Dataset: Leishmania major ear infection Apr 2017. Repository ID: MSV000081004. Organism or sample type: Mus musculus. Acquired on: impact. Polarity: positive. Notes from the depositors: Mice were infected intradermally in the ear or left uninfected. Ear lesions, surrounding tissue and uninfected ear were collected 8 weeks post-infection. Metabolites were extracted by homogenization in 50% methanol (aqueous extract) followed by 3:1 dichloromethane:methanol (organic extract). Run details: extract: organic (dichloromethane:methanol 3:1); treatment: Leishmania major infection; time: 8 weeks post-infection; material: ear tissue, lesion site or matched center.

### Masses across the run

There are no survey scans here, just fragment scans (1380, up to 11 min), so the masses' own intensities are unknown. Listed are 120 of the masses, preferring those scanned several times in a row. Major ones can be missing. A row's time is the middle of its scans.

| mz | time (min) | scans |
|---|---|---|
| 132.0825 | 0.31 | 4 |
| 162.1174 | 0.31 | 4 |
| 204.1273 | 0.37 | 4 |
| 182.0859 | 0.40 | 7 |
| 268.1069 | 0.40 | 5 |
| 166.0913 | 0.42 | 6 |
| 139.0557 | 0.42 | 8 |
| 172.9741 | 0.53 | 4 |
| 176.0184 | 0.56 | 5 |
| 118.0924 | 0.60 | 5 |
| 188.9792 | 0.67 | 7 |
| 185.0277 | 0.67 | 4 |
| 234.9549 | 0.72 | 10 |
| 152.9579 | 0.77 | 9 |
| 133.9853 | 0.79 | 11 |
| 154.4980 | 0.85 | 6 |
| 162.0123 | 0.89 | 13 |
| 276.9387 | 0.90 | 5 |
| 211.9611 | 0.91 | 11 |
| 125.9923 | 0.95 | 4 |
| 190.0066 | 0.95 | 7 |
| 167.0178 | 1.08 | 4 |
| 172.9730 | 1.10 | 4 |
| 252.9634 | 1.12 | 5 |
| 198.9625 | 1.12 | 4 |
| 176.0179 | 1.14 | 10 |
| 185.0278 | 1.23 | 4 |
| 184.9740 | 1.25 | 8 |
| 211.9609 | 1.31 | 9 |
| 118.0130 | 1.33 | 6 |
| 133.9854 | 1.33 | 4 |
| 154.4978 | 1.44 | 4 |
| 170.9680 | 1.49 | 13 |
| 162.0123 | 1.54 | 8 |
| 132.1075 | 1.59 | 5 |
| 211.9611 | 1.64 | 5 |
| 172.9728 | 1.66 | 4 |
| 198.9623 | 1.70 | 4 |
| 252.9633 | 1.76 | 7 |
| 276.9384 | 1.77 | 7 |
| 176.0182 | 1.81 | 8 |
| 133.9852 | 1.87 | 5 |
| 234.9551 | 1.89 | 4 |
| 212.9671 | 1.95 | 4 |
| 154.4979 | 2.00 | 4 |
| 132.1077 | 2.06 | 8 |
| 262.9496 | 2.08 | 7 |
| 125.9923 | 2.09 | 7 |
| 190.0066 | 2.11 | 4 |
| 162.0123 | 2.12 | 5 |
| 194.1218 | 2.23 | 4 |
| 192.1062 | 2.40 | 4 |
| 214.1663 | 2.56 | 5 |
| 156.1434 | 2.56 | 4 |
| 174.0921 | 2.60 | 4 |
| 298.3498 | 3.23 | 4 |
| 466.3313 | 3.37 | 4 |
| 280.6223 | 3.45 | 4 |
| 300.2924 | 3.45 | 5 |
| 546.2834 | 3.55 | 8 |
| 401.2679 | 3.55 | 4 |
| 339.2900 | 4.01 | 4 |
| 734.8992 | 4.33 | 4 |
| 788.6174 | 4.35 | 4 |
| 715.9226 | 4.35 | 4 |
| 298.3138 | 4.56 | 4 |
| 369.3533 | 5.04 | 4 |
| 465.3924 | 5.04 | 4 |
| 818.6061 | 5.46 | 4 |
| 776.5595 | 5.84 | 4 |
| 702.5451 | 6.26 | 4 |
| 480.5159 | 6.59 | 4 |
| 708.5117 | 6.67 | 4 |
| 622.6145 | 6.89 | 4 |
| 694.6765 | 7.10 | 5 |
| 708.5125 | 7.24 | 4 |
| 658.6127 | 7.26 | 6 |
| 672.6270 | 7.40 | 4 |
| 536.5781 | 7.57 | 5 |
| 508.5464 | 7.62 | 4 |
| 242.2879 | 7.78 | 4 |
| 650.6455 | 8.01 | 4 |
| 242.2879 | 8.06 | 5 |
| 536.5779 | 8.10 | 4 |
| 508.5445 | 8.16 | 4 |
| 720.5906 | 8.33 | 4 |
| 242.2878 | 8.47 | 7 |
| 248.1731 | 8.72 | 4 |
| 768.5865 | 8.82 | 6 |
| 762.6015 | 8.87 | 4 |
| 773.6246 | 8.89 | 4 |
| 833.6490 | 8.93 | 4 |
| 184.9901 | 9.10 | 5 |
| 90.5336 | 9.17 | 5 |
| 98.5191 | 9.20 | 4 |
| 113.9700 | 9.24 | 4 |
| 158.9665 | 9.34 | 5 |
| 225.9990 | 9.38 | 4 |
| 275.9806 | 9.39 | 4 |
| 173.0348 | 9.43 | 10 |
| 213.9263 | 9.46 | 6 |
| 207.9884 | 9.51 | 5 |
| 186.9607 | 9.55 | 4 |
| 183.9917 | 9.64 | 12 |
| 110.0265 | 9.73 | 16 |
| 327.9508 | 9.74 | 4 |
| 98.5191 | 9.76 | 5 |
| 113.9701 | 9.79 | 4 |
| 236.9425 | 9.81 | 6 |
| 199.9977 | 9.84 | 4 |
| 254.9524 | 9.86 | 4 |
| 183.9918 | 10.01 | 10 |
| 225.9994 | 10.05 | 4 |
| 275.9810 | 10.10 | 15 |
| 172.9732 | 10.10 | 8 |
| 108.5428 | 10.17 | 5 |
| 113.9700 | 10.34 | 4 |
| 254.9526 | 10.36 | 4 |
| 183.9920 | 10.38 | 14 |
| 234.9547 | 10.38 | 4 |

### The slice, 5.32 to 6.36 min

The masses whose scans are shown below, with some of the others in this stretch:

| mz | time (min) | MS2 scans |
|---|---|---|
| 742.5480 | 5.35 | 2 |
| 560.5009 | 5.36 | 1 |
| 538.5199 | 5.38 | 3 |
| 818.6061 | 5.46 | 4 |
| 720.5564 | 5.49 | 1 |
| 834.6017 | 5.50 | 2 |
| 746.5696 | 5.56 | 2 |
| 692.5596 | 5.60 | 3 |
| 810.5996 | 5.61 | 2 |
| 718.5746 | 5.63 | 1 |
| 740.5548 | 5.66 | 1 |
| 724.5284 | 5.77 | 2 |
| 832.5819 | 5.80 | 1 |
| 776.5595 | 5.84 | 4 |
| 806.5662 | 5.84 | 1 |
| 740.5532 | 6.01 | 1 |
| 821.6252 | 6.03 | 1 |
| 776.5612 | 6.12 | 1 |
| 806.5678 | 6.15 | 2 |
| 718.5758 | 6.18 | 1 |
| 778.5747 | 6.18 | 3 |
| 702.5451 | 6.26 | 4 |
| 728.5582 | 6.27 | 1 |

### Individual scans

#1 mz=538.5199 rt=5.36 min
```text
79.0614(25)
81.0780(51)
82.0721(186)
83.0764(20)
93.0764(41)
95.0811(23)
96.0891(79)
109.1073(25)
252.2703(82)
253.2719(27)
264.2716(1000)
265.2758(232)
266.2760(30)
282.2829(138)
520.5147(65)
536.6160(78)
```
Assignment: [M+H]+ of Cer 18:1;O2/16:0, C34H67NO3 (rule-based lipid annotation).
Peak formulas, by exact mass:
252.2703: C17H34N+
264.2716: C18H34N+
282.2829: C18H36NO+
520.5147: C34H66NO2+

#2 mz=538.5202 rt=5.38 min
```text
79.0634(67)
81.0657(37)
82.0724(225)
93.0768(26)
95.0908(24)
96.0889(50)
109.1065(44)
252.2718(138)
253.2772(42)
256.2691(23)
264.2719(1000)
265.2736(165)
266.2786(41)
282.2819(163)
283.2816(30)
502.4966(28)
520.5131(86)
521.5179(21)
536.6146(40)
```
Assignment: Level 3: Cer 18:1;O2/16:0 | C34H67NO3 | [M+H]+.
Peak formulas, by exact mass:
252.2718: C17H34N+
264.2719: C18H34N+
282.2819: C18H36NO+
520.5131: C34H66NO2+

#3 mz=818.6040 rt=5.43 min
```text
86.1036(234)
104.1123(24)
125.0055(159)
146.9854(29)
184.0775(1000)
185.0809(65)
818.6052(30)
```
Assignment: A weak lead: PC O-40:7, C48H84NO7P, [M+H]+. This scan alone may not settle the call.
Peak formulas, by exact mass:
184.0775: C12H10NO+
818.6052: C48H85NO7P+ (precursor)

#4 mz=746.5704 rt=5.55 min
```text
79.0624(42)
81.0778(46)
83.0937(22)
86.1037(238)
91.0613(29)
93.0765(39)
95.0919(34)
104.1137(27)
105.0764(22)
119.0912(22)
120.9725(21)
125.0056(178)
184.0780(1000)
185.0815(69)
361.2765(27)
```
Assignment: Likely formula C41H80NO8P ([M+H]+, ion C41H81NO8P+). Likely class: Glycerophospholipids.
Peak formulas, by exact mass:
184.0780: C12H10NO+

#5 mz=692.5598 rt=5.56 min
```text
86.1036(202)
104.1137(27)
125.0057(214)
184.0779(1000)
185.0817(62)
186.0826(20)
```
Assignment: [M+H]+ of PC O-30:0, C38H78NO7P.
Peak formulas, by exact mass:
184.0779: C12H10NO+

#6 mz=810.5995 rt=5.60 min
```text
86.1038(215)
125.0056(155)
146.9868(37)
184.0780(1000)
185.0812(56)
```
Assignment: Likely formula C46H84NO8P ([M+H]+, ion C46H85NO8P+). Likely class: Glycerophospholipids.
Peak formulas, by exact mass:
184.0780: C12H10NO+

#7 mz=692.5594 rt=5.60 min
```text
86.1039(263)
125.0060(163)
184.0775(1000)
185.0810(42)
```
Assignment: [M+H]+ of PC O-30:0, C38H78NO7P.
Peak formulas, by exact mass:
184.0775: C12H10NO+

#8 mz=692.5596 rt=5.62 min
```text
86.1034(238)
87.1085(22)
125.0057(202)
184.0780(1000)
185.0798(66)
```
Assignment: [M+H]+ of PC O-30:0, C38H78NO7P.
Peak formulas, by exact mass:
184.0780: C12H10NO+

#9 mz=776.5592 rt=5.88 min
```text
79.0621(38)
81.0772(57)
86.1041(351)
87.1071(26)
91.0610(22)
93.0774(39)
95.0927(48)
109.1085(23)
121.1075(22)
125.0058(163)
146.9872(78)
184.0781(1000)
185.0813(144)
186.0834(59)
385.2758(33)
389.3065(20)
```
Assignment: Tentative composition C45H79NO7P+.
Peak formulas, by exact mass:
184.0781: C12H10NO+

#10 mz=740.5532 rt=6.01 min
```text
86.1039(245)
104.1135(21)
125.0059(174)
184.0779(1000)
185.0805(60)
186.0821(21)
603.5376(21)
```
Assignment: Tentative composition C42H79NO7P+. Another ion of the same compound would help confirm this.
Peak formulas, by exact mass:
184.0779: C12H10NO+

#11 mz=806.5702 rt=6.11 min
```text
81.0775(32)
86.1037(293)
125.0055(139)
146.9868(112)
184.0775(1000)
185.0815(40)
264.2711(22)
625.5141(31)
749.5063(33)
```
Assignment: [M+H]+ of PC 38:6, C46H80NO8P.
Peak formulas, by exact mass:
184.0775: C12H10NO+

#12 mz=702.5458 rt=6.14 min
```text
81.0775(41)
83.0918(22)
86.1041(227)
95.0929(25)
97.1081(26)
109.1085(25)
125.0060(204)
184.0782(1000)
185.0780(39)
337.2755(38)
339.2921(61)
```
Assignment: Likely formula C39H75NO9 ([M+H]+, ion C39H76NO9+). This scan alone may not settle the call.
Peak formulas, by exact mass:
184.0782: C12H10NO+
339.2921: C21H39O3+

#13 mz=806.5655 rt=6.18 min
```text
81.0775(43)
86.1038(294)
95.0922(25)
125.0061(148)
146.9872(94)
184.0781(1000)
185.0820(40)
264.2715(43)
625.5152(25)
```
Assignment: Likely formula C46H80NO8P ([M+H]+, ion C46H81NO8P+). Likely class: Glycerophospholipids.
Peak formulas, by exact mass:
184.0781: C12H10NO+
264.2715: C18H34N+

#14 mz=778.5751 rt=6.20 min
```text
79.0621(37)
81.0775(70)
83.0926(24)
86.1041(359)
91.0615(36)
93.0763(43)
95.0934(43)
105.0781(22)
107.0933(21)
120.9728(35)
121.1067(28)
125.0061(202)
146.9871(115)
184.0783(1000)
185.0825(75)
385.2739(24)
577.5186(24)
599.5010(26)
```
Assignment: Tentative composition C45H81NO7P+. Much of the strong signal is not assigned to this ion.

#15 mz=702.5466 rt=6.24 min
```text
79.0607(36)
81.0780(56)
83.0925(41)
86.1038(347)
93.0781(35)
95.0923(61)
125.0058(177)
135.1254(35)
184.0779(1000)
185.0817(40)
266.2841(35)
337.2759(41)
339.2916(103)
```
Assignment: Likely formula C39H75NO9 ([M+H]+, ion C39H76NO9+).
Peak formulas, by exact mass:
184.0779: C12H10NO+
337.2759: C21H37O3+
339.2916: C21H39O3+

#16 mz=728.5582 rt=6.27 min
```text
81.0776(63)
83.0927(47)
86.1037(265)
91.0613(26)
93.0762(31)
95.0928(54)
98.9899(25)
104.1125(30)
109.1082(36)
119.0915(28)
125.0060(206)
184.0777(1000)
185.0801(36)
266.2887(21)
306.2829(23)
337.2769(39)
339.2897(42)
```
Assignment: Tentative composition C41H79NO7P+. Likely class: Glycerophospholipids.
Peak formulas, by exact mass:
184.0777: C12H10NO+
339.2897: C21H39O3+

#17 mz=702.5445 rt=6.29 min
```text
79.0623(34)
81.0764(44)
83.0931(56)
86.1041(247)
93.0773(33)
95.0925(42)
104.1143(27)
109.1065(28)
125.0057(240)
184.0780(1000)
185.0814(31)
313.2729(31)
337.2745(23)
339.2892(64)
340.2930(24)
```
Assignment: Likely formula C39H75NO9 ([M+H]+, ion C39H76NO9+). This scan alone may not settle the call.
Peak formulas, by exact mass:
184.0780: C12H10NO+
339.2892: C21H39O3+

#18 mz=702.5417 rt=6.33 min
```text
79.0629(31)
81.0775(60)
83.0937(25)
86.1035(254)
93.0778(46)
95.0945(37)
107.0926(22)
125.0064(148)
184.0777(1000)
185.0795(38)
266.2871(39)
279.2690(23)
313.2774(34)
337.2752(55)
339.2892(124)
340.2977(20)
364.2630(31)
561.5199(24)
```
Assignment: The ion is C39H77NO7P+. Likely class: Glycerophospholipids.
Peak formulas, by exact mass:
184.0777: C12H10NO+
337.2752: C21H37O3+
339.2892: C21H39O3+

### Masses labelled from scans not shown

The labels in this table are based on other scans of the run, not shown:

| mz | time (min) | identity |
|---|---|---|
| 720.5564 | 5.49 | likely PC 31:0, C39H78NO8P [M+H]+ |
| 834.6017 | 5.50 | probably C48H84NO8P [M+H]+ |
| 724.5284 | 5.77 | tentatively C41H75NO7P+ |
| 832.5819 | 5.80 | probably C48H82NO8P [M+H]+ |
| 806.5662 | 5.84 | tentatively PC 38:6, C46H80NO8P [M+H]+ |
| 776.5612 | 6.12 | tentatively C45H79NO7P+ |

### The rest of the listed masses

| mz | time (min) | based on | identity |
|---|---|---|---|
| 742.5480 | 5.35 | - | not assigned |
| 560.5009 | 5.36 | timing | probably [M+Na]+ of the molecule that gives 538.5199 (Cer 18:1;O2/16:0) |
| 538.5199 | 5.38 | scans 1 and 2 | Cer 18:1;O2/16:0, C34H67NO3 [M+H]+ |
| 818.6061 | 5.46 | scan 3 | tentatively PC O-40:7, C48H84NO7P [M+H]+ |
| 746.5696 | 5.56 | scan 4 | probably C41H80NO8P [M+H]+ |
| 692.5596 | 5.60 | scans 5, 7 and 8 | PC O-30:0, C38H78NO7P [M+H]+ |
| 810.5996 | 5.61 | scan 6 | probably C46H84NO8P [M+H]+ |
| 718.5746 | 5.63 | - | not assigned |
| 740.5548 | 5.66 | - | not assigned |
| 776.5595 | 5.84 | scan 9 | tentatively C45H79NO7P+ |
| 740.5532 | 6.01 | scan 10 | tentatively C42H79NO7P+ |
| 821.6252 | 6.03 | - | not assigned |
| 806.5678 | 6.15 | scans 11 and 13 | PC 38:6, C46H80NO8P [M+H]+ |
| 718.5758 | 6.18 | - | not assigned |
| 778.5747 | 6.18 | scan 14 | tentatively C45H81NO7P+ (the spectrum may be mixed) |
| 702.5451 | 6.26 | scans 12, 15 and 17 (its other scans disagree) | probably C39H75NO9 [M+H]+ |
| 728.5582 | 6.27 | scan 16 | tentatively C41H79NO7P+ |

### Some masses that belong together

- At 5.38 min, 2 masses probably come from one molecule, Cer 18:1;O2/16:0 (C34H67NO3): 538.5199 [M+H]+ and 560.5009 [M+Na]+.